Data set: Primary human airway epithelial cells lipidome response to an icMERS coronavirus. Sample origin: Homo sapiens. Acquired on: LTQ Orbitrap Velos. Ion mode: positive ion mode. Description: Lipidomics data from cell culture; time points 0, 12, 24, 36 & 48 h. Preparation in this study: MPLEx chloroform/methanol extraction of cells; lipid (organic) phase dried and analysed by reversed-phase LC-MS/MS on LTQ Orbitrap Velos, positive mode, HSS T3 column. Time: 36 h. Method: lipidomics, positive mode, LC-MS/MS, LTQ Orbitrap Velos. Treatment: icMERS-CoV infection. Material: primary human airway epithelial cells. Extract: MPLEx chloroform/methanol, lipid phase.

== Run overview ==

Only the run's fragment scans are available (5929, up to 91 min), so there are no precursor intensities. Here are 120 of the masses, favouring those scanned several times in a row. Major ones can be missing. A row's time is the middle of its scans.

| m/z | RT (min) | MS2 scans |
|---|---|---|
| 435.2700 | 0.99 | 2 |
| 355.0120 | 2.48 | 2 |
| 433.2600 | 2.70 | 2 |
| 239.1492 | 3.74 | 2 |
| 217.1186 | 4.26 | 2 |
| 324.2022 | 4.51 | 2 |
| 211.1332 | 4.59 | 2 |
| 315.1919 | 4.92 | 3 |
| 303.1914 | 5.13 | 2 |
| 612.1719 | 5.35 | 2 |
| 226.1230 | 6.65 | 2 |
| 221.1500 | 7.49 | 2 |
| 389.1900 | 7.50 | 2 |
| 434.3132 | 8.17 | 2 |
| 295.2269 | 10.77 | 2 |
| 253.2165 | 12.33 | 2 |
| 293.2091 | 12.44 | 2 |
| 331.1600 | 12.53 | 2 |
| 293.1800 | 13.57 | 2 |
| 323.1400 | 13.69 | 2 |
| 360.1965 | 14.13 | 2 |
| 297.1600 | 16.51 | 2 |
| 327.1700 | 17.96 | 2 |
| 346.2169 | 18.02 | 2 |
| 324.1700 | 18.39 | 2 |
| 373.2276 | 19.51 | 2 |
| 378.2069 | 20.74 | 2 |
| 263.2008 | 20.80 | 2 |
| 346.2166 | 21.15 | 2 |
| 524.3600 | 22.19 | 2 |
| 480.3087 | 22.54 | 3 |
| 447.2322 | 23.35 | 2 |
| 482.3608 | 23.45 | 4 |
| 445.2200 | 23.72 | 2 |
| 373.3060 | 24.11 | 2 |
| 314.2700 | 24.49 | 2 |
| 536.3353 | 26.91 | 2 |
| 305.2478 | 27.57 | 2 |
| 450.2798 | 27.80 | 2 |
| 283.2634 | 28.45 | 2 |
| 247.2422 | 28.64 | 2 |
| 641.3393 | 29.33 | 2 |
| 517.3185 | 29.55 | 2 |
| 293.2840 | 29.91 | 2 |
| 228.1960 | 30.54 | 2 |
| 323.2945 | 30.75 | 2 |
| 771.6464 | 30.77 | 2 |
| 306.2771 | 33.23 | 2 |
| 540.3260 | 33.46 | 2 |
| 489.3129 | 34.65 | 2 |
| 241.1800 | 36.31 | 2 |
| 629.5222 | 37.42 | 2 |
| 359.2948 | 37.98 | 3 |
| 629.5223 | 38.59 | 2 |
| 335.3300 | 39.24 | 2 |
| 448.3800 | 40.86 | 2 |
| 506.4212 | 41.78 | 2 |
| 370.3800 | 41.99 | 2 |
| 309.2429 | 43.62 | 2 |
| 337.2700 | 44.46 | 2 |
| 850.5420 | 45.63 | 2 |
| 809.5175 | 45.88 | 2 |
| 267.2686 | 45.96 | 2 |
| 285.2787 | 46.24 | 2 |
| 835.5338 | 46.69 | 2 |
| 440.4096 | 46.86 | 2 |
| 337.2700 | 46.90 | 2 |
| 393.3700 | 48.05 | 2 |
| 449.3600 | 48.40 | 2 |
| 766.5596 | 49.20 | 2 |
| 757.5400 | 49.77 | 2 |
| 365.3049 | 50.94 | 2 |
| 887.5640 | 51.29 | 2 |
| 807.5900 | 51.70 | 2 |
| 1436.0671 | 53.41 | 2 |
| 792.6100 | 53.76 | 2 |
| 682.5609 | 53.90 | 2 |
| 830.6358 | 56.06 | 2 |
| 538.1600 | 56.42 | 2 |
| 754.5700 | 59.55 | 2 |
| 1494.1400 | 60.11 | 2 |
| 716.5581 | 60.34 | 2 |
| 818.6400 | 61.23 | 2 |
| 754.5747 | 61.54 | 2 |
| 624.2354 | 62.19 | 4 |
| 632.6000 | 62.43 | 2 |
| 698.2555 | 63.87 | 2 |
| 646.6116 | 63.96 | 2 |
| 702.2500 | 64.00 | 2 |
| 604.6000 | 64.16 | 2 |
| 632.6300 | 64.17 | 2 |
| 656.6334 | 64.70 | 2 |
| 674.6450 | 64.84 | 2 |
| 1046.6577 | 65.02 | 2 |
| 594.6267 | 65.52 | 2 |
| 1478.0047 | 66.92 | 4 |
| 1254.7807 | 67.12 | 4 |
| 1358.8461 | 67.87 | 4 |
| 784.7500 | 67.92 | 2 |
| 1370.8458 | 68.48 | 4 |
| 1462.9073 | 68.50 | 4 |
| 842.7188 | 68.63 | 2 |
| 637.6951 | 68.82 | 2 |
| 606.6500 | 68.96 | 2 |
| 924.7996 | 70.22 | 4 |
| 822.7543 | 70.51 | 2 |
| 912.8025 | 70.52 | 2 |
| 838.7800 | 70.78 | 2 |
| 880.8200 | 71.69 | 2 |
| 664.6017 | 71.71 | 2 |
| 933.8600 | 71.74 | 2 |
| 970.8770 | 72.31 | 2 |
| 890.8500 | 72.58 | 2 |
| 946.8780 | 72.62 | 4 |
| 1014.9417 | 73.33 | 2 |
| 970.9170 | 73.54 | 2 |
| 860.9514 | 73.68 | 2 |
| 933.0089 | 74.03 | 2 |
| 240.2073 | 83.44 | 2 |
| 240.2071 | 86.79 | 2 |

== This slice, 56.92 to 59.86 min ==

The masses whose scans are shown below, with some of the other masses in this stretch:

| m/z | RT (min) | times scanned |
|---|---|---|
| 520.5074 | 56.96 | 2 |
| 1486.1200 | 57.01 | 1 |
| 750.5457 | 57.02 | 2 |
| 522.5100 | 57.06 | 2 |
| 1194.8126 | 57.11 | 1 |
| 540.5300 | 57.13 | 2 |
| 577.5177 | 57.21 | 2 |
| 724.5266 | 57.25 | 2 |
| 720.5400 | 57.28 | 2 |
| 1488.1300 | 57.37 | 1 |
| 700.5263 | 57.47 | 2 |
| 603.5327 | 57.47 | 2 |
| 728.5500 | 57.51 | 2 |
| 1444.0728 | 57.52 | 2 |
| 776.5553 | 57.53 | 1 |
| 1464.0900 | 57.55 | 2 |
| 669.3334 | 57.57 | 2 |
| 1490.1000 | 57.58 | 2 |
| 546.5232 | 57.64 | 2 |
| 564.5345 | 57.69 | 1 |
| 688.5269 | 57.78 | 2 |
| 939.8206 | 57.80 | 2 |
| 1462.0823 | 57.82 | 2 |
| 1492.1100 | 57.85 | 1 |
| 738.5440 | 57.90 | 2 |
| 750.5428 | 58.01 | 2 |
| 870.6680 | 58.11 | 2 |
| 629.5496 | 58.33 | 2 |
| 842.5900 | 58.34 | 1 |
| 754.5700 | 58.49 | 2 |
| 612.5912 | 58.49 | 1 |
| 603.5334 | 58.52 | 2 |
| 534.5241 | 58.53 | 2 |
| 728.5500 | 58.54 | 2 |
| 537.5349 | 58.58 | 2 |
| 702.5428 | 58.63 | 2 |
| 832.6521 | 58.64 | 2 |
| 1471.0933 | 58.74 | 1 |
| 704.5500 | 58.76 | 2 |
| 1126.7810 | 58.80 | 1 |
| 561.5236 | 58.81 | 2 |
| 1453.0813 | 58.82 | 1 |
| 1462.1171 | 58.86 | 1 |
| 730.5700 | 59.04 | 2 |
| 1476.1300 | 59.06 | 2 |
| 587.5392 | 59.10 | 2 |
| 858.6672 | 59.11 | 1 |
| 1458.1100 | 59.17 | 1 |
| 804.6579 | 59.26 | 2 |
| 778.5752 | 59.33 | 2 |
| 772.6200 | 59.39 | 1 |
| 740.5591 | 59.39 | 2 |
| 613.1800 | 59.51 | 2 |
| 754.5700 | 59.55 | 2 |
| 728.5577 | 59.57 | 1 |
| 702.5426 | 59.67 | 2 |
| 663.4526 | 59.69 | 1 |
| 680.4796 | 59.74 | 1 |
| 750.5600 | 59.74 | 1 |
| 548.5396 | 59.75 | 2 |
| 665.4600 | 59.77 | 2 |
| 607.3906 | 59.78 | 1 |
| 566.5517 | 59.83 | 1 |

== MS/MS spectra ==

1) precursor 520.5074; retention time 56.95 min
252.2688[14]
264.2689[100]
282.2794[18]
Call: Cer 18:1;O2/16:0, C34H67NO3, [M+H-H2O]+; ceramide by its class-specific fragments.
Peak formulas, by exact mass:
- m/z 282.2794 C18H36NO+
- m/z 264.2689 C18H34N+
- m/z 252.2688 C17H34N+

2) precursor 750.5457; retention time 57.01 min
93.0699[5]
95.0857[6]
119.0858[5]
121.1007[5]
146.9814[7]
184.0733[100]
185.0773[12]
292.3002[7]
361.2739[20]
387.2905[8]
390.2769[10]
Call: Ion formula C43H77NO7P+; adduct and structure open. Likely class: Glycerophospholipids.
Peak formulas, by exact mass:
- m/z 390.2769 C20H41NO4P+
- m/z 387.2905 C25H39O3+
- m/z 361.2739 C23H37O3+
- m/z 292.3002 C20H38N+
- m/z 184.0733 C5H15NO4P+
- m/z 121.1007 C9H13+
- m/z 119.0858 C9H11+
- m/z 95.0857 C7H11+
- m/z 93.0699 C7H9+

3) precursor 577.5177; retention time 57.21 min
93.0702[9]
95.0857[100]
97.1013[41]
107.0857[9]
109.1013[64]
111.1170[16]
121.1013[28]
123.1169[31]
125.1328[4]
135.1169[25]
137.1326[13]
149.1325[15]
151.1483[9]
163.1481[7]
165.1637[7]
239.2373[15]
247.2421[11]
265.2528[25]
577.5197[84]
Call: Ion formula C37H69O4+; adduct and structure open. Likely class: Glycerolipids.
Peak formulas, by exact mass:
- m/z 577.5197 precursor
- m/z 265.2528 C18H33O+
- m/z 247.2421 C18H31+
- m/z 239.2373 C16H31O+
- m/z 165.1637 C12H21+
- m/z 163.1481 C12H19+
- m/z 151.1483 C11H19+
- m/z 149.1325 C11H17+
- m/z 137.1326 C10H17+
- m/z 135.1169 C10H15+
- m/z 125.1328 C9H17+
- m/z 123.1169 C9H15+
- m/z 121.1013 C9H13+
- m/z 111.1170 C8H15+
- m/z 109.1013 C8H13+
- m/z 107.0857 C8H11+
- m/z 97.1013 C7H13+
- m/z 95.0857 C7H11+
- m/z 93.0702 C7H9+

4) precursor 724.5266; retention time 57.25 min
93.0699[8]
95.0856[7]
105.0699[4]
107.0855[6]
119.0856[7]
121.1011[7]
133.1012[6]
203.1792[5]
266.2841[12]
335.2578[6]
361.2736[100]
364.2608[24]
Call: Ion formula C41H75NO7P+; adduct and structure open. Likely class: Glycerophospholipids.
Peak formulas, by exact mass:
- m/z 364.2608 C18H39NO4P+
- m/z 361.2736 C23H37O3+
- m/z 335.2578 C21H35O3+
- m/z 266.2841 C18H36N+
- m/z 203.1792 C15H23+
- m/z 133.1012 C10H13+
- m/z 121.1011 C9H13+
- m/z 119.0856 C9H11+
- m/z 107.0855 C8H11+
- m/z 105.0699 C8H9+
- m/z 95.0856 C7H11+
- m/z 93.0699 C7H9+

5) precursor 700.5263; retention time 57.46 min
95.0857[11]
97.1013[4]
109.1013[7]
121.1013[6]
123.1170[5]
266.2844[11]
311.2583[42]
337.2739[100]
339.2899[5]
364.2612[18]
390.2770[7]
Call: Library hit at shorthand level: PE O-34:3 | C39H74NO7P | [M+H]+. Belongs to ether phosphatidylethanolamine.
Peak formulas, by exact mass:
- m/z 364.2612 C18H39NO4P+
- m/z 339.2899 C21H39O3+
- m/z 337.2739 C21H37O3+
- m/z 311.2583 C19H35O3+
- m/z 266.2844 C18H36N+
- m/z 123.1170 C9H15+
- m/z 121.1013 C9H13+
- m/z 109.1013 C8H13+
- m/z 97.1013 C7H13+
- m/z 95.0857 C7H11+

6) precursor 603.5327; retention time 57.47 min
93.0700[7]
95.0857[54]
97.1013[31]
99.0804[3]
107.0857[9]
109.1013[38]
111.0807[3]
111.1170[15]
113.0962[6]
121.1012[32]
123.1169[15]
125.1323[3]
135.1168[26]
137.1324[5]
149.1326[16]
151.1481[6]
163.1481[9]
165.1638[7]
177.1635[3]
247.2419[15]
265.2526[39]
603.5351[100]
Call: Likely formula C39H72O5 ([M+H-H2O]+, ion C39H71O4+). Likely class: Glycerolipids.
Peak formulas, by exact mass:
- m/z 603.5351 precursor
- m/z 265.2526 C18H33O+
- m/z 247.2419 C18H31+
- m/z 177.1635 C13H21+
- m/z 165.1638 C12H21+
- m/z 163.1481 C12H19+
- m/z 151.1481 C11H19+
- m/z 149.1326 C11H17+
- m/z 137.1324 C10H17+
- m/z 135.1168 C10H15+
- m/z 125.1323 C9H17+
- m/z 123.1169 C9H15+
- m/z 121.1012 C9H13+
- m/z 113.0962 C7H13O+
- m/z 111.1170 C8H15+
- m/z 111.0807 C7H11O+
- m/z 109.1013 C8H13+
- m/z 107.0857 C8H11+
- m/z 99.0804 C6H11O+
- m/z 97.1013 C7H13+
- m/z 95.0857 C7H11+
- m/z 93.0700 C7H9+

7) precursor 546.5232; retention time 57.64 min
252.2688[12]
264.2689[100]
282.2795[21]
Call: Likely formula C36H69NO3 ([M+H-H2O]+, ion C36H68NO2+). Likely class: Sphingolipids.
Peak formulas, by exact mass:
- m/z 282.2795 C18H36NO+
- m/z 264.2689 C18H34N+
- m/z 252.2688 C17H34N+

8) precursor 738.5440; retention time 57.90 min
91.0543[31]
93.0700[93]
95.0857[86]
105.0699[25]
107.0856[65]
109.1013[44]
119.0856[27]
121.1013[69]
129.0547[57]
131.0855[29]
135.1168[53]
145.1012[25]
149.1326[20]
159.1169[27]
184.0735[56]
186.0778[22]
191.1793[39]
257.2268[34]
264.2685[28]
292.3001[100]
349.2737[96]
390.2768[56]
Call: [M+H]+ of PC O-34:5, C42H76NO7P (rule-based lipid annotation).
Peak formulas, by exact mass:
- m/z 390.2768 C20H41NO4P+
- m/z 349.2737 C22H37O3+
- m/z 292.3001 C20H38N+
- m/z 264.2685 C18H34N+
- m/z 257.2268 C19H29+
- m/z 191.1793 C14H23+
- m/z 184.0735 C5H15NO4P+
- m/z 159.1169 C12H15+
- m/z 149.1326 C11H17+
- m/z 145.1012 C11H13+
- m/z 135.1168 C10H15+
- m/z 131.0855 C10H11+
- m/z 129.0547 C6H9O3+
- m/z 121.1013 C9H13+
- m/z 119.0856 C9H11+
- m/z 109.1013 C8H13+
- m/z 107.0856 C8H11+
- m/z 105.0699 C8H9+
- m/z 95.0857 C7H11+
- m/z 93.0700 C7H9+
- m/z 91.0543 C7H7+

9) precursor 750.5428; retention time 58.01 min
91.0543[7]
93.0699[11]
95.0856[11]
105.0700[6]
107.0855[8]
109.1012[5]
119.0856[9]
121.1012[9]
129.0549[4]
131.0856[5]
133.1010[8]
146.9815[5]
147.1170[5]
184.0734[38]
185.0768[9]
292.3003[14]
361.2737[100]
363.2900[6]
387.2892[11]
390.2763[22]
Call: Likely formula C43H76NO7P ([M+H]+, ion C43H77NO7P+). Likely class: Glycerophospholipids.
Peak formulas, by exact mass:
- m/z 390.2763 C20H41NO4P+
- m/z 387.2892 C25H39O3+
- m/z 363.2900 C23H39O3+
- m/z 361.2737 C23H37O3+
- m/z 292.3003 C20H38N+
- m/z 184.0734 C5H15NO4P+
- m/z 147.1170 C11H15+
- m/z 133.1010 C10H13+
- m/z 131.0856 C10H11+
- m/z 129.0549 C6H9O3+
- m/z 121.1012 C9H13+
- m/z 119.0856 C9H11+
- m/z 109.1012 C8H13+
- m/z 107.0855 C8H11+
- m/z 105.0700 C8H9+
- m/z 95.0856 C7H11+
- m/z 93.0699 C7H9+
- m/z 91.0543 C7H7+

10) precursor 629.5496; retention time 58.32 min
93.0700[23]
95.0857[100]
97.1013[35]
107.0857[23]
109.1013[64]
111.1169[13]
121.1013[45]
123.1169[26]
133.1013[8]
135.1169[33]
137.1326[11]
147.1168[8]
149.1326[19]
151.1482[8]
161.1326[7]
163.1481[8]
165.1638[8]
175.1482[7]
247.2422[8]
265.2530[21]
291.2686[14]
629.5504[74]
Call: Ion formula probably C41H73O4+.
Peak formulas, by exact mass:
- m/z 629.5504 precursor
- m/z 291.2686 C20H35O+
- m/z 265.2530 C18H33O+
- m/z 247.2422 C18H31+
- m/z 175.1482 C13H19+
- m/z 165.1638 C12H21+
- m/z 163.1481 C12H19+
- m/z 161.1326 C12H17+
- m/z 151.1482 C11H19+
- m/z 149.1326 C11H17+
- m/z 147.1168 C11H15+
- m/z 137.1326 C10H17+
- m/z 135.1169 C10H15+
- m/z 133.1013 C10H13+
- m/z 123.1169 C9H15+
- m/z 121.1013 C9H13+
- m/z 111.1169 C8H15+
- m/z 109.1013 C8H13+
- m/z 107.0857 C8H11+
- m/z 97.1013 C7H13+
- m/z 95.0857 C7H11+
- m/z 93.0700 C7H9+

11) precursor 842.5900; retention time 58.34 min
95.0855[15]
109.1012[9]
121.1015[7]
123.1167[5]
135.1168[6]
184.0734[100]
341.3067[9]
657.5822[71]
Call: phosphatidylserine; PS 40:3; C46H84NO10P; [M+H]+.
Peak formulas, by exact mass:
- m/z 657.5822 C43H77O4+
- m/z 341.3067 C21H41O3+
- m/z 135.1168 C10H15+
- m/z 123.1167 C9H15+
- m/z 121.1015 C9H13+
- m/z 109.1012 C8H13+
- m/z 95.0855 C7H11+

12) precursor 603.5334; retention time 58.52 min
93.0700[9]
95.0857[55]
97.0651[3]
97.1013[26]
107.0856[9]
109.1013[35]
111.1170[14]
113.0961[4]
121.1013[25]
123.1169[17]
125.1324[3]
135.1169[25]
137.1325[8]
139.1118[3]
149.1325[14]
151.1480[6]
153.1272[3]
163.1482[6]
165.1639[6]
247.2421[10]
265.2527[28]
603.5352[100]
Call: Likely formula C39H72O5 ([M+H-H2O]+, ion C39H71O4+). Likely class: Glycerolipids.
Peak formulas, by exact mass:
- m/z 603.5352 precursor
- m/z 265.2527 C18H33O+
- m/z 247.2421 C18H31+
- m/z 165.1639 C12H21+
- m/z 163.1482 C12H19+
- m/z 153.1272 C10H17O+
- m/z 151.1480 C11H19+
- m/z 149.1325 C11H17+
- m/z 139.1118 C9H15O+
- m/z 137.1325 C10H17+
- m/z 135.1169 C10H15+
- m/z 125.1324 C9H17+
- m/z 123.1169 C9H15+
- m/z 121.1013 C9H13+
- m/z 113.0961 C7H13O+
- m/z 111.1170 C8H15+
- m/z 109.1013 C8H13+
- m/z 107.0856 C8H11+
- m/z 97.1013 C7H13+
- m/z 97.0651 C6H9O+
- m/z 95.0857 C7H11+
- m/z 93.0700 C7H9+

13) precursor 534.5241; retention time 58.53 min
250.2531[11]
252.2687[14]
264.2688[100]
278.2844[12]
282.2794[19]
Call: ceramide; Cer 18:1;O2/17:0; C35H69NO3; [M+H-H2O]+. Double-bond positions are not determined.
Peak formulas, by exact mass:
- m/z 282.2794 C18H36NO+
- m/z 278.2844 C19H36N+
- m/z 264.2688 C18H34N+
- m/z 252.2687 C17H34N+
- m/z 250.2531 C17H32N+

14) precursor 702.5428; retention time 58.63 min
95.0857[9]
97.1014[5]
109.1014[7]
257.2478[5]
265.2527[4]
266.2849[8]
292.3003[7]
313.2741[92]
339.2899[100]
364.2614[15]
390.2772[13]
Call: Ion formula C39H77NO7P+; adduct and structure open. Likely class: Glycerophospholipids.
Peak formulas, by exact mass:
- m/z 390.2772 C20H41NO4P+
- m/z 364.2614 C18H39NO4P+
- m/z 339.2899 C21H39O3+
- m/z 313.2741 C19H37O3+
- m/z 292.3003 C20H38N+
- m/z 266.2849 C18H36N+
- m/z 265.2527 C18H33O+
- m/z 257.2478 C16H33O2+
- m/z 109.1014 C8H13+
- m/z 97.1014 C7H13+
- m/z 95.0857 C7H11+

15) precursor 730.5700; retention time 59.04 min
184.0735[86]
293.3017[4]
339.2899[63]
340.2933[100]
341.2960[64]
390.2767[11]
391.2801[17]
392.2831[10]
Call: Formula only (level 4): ion C41H81NO7P+; adduct uncertain.
Peak formulas, by exact mass:
- m/z 390.2767 C20H41NO4P+
- m/z 339.2899 C21H39O3+
- m/z 184.0735 C5H15NO4P+

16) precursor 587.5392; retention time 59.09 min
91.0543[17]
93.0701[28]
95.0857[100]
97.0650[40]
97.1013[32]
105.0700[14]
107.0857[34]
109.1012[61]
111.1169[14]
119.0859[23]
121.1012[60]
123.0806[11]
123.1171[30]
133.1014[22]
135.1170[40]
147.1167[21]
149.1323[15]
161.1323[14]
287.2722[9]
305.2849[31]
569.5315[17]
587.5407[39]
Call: Ion formula probably C39H71O3+.
Peak formulas, by exact mass:
- m/z 587.5407 precursor
- m/z 569.5315 C39H69O2+
- m/z 305.2849 C21H37O+
- m/z 287.2722 C21H35+
- m/z 161.1323 C12H17+
- m/z 149.1323 C11H17+
- m/z 147.1167 C11H15+
- m/z 135.1170 C10H15+
- m/z 133.1014 C10H13+
- m/z 123.1171 C9H15+
- m/z 123.0806 C8H11O+
- m/z 121.1012 C9H13+
- m/z 119.0859 C9H11+
- m/z 111.1169 C8H15+
- m/z 109.1012 C8H13+
- m/z 107.0857 C8H11+
- m/z 105.0700 C8H9+
- m/z 97.1013 C7H13+
- m/z 97.0650 C6H9O+
- m/z 95.0857 C7H11+
- m/z 93.0701 C7H9+
- m/z 91.0543 C7H7+

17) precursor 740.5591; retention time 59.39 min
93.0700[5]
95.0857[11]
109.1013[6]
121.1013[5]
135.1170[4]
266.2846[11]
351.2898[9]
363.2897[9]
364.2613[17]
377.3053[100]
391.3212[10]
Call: Ion formula C42H79NO7P+; adduct and structure open. Likely class: Glycerophospholipids.
Peak formulas, by exact mass:
- m/z 391.3212 C25H43O3+
- m/z 377.3053 C24H41O3+
- m/z 364.2613 C18H39NO4P+
- m/z 363.2897 C23H39O3+
- m/z 351.2898 C22H39O3+
- m/z 266.2846 C18H36N+
- m/z 135.1170 C10H15+
- m/z 121.1013 C9H13+
- m/z 109.1013 C8H13+
- m/z 95.0857 C7H11+
- m/z 93.0700 C7H9+

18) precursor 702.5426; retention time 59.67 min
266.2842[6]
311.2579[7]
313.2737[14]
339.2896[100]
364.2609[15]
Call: Likely formula C39H76NO7P ([M+H]+, ion C39H77NO7P+). Likely class: Glycerophospholipids.
Peak formulas, by exact mass:
- m/z 364.2609 C18H39NO4P+
- m/z 339.2896 C21H39O3+
- m/z 313.2737 C19H37O3+
- m/z 311.2579 C19H35O3+
- m/z 266.2842 C18H36N+

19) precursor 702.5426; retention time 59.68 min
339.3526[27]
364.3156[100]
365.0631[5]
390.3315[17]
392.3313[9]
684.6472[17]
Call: Ion formula C39H77NO7P+; adduct and structure open. A better scan would help confirm this.

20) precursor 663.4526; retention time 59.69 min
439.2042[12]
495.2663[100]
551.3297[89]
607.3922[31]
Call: [M+H]+ of C42H63O4P, probably Tris(2,4-di-tert-butylphenyl)phosphate, CC(C)(C)c1ccc(OP(=O)(Oc2ccc(C(C)(C)C)cc2C(C)(C)C)Oc2ccc(C(C)(C)C)cc2C(C)(C)C)c(C(C)(C)C)c1. Likely class: Organic phosphoric acids and derivatives.
Chance of each structure for C42H63O4P [M+H]+:
- Tris(2,4-di-tert-butylphenyl)phosphate, CC(C)(C)c1ccc(OP(=O)(Oc2ccc(C(C)(C)C)cc2C(C)(C)C)Oc2ccc(C(C)(C)C)cc2C(C)(C)C)c(C(C)(C)C)c1 0.80
- tris(3,5-ditert-butylphenyl) phosphate, CC(C)(C)c1cc(OP(=O)(Oc2cc(C(C)(C)C)cc(C(C)(C)C)c2)Oc2cc(C(C)(C)C)cc(C(C)(C)C)c2)cc(C(C)(C)C)c1 0.04
- something else 0.16
Peak formulas, by exact mass:
- m/z 607.3922 C38H56O4P+
- m/z 551.3297 C34H48O4P+
- m/z 495.2663 C30H40O4P+
- m/z 439.2042 C26H32O4P+

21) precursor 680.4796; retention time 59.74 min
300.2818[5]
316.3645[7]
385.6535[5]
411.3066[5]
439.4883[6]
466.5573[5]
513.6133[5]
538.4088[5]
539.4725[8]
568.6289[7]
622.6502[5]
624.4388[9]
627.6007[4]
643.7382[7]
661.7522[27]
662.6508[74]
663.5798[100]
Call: Ion formula probably C42H67NO4P+. Another ion of the same compound would help confirm this. Much of the strong signal is not assigned to this ion.

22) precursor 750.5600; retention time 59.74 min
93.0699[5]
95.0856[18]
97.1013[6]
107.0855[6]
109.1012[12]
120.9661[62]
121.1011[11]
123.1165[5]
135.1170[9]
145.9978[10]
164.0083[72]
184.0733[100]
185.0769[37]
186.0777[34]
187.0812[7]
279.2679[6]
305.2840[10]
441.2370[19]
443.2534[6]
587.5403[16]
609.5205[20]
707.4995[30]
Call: Low-mass fragments fit 135.1170 C10H15+, 123.1165 C9H15+, 121.1011 C9H13+, 109.1012 C8H13+, 107.0855 C8H11+, 97.1013 C7H13+, 95.0856 C7H11+, 93.0699 C7H9+. No formula scored well. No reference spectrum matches.

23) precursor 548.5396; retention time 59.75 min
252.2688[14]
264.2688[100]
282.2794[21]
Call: [M+H-H2O]+ of Cer 18:1;O2/18:0, C36H71NO3 (rule-based lipid annotation).
Peak formulas, by exact mass:
- m/z 282.2794 C18H36NO+
- m/z 264.2688 C18H34N+
- m/z 252.2688 C17H34N+

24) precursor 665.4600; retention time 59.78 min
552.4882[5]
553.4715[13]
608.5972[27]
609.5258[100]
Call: Ion formula probably C42H64O4P+. What was isolated is the M+2 isotope of that ion.

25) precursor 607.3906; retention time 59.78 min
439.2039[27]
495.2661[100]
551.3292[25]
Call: Likely formula C38H55O4P ([M+H]+, ion C38H56O4P+). Likely class: Organic phosphoric acids and derivatives.
Chance of each structure for C38H55O4P [M+H]+:
- CC(C)(C)c1ccc(OP(=O)(Oc2ccc(C(C)(C)C)cc2C(C)(C)C)Oc2ccc(C(C)(C)C)cc2C(C)(C)C)cc1 (in silico) 0.16
- (2-tert-butylphenyl) bis(2,4-ditert-butylphenyl) phosphate, CC(C)(C)c1ccc(OP(=O)(Oc2ccccc2C(C)(C)C)Oc2ccc(C(C)(C)C)cc2C(C)(C)C)c(C(C)(C)C)c1 0.04
- something else 0.80
Peak formulas, by exact mass:
- m/z 551.3292 C34H48O4P+
- m/z 495.2661 C30H40O4P+
- m/z 439.2039 C26H32O4P+

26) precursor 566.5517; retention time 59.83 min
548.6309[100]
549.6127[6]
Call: Ion formula probably C36H72NO3+. A better scan would help confirm this.

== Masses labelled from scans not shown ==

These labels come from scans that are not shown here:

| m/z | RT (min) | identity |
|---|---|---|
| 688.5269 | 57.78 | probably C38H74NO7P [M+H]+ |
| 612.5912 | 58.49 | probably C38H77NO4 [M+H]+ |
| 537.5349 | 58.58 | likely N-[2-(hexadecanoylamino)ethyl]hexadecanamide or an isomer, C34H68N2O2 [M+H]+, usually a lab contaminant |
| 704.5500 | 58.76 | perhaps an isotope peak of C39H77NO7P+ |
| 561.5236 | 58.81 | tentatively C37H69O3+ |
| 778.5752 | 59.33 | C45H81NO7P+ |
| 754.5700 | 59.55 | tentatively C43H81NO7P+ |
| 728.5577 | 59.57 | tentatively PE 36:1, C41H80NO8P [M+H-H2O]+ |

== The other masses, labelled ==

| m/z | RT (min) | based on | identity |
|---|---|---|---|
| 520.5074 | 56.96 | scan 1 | Cer 18:1;O2/16:0, C34H67NO3 [M+H-H2O]+ |
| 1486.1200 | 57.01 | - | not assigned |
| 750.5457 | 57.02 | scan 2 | C43H77NO7P+ |
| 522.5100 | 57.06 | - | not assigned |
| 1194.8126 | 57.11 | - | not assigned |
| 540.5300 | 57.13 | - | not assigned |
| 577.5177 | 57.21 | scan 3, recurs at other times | C37H69O4+ (perhaps background, or a peak's tail) |
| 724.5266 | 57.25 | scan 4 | C41H75NO7P+ |
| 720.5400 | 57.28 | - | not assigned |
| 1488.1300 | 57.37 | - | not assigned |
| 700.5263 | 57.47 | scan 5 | putatively PE O-34:3, C39H74NO7P [M+H]+ |
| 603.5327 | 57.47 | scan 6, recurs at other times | probably C39H72O5 [M+H-H2O]+ (perhaps background, or a peak's tail) |
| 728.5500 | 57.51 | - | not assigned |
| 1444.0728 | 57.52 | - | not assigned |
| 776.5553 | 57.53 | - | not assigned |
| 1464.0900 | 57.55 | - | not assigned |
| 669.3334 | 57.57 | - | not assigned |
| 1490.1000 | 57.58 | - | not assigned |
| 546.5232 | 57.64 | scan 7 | probably C36H69NO3 [M+H-H2O]+ |
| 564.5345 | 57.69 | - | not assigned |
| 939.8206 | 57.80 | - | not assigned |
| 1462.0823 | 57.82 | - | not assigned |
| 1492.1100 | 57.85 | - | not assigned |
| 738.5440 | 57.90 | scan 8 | PC O-34:5, C42H76NO7P [M+H]+ |
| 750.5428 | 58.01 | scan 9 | probably C43H76NO7P [M+H]+ |
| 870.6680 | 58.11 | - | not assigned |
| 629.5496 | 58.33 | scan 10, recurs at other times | tentatively C41H73O4+ (perhaps background, or a peak's tail) |
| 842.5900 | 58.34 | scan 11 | PS 40:3, C46H84NO10P [M+H]+ |
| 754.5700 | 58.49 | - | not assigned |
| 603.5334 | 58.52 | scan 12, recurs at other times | probably C39H72O5 [M+H-H2O]+ (perhaps background, or a peak's tail) |
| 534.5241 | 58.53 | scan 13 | Cer 18:1;O2/17:0, C35H69NO3 [M+H-H2O]+ |
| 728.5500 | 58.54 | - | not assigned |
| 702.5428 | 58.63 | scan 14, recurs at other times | C39H77NO7P+ (perhaps background, or a peak's tail) |
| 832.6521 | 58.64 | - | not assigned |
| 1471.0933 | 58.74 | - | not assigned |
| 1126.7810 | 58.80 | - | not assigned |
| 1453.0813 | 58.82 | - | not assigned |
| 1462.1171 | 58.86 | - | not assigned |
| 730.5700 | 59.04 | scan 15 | C41H81NO7P+ |
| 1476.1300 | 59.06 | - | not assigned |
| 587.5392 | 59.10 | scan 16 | tentatively C39H71O3+ |
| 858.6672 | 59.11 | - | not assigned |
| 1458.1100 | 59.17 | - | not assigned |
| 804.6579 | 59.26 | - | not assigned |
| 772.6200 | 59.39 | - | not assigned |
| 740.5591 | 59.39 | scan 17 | C42H79NO7P+ |
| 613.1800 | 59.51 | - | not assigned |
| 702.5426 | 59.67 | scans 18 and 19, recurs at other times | probably C39H76NO7P [M+H]+ (perhaps background, or a peak's tail) |
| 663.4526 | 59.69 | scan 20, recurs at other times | likely Tris(2,4-di-tert-butylphenyl)phosphate, C42H63O4P [M+H]+, usually a lab contaminant (perhaps background, or a peak's tail) |
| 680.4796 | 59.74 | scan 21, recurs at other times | tentatively C42H67NO4P+ (the spectrum may be mixed) (perhaps background, or a peak's tail) |
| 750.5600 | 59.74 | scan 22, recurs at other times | not assigned (perhaps background, or a peak's tail) |
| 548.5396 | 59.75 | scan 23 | Cer 18:1;O2/18:0, C36H71NO3 [M+H-H2O]+ |
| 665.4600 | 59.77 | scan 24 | perhaps an isotope peak of C42H64O4P+ |
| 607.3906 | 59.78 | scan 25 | probably C38H55O4P [M+H]+ |
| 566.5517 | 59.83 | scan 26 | tentatively C36H72NO3+ |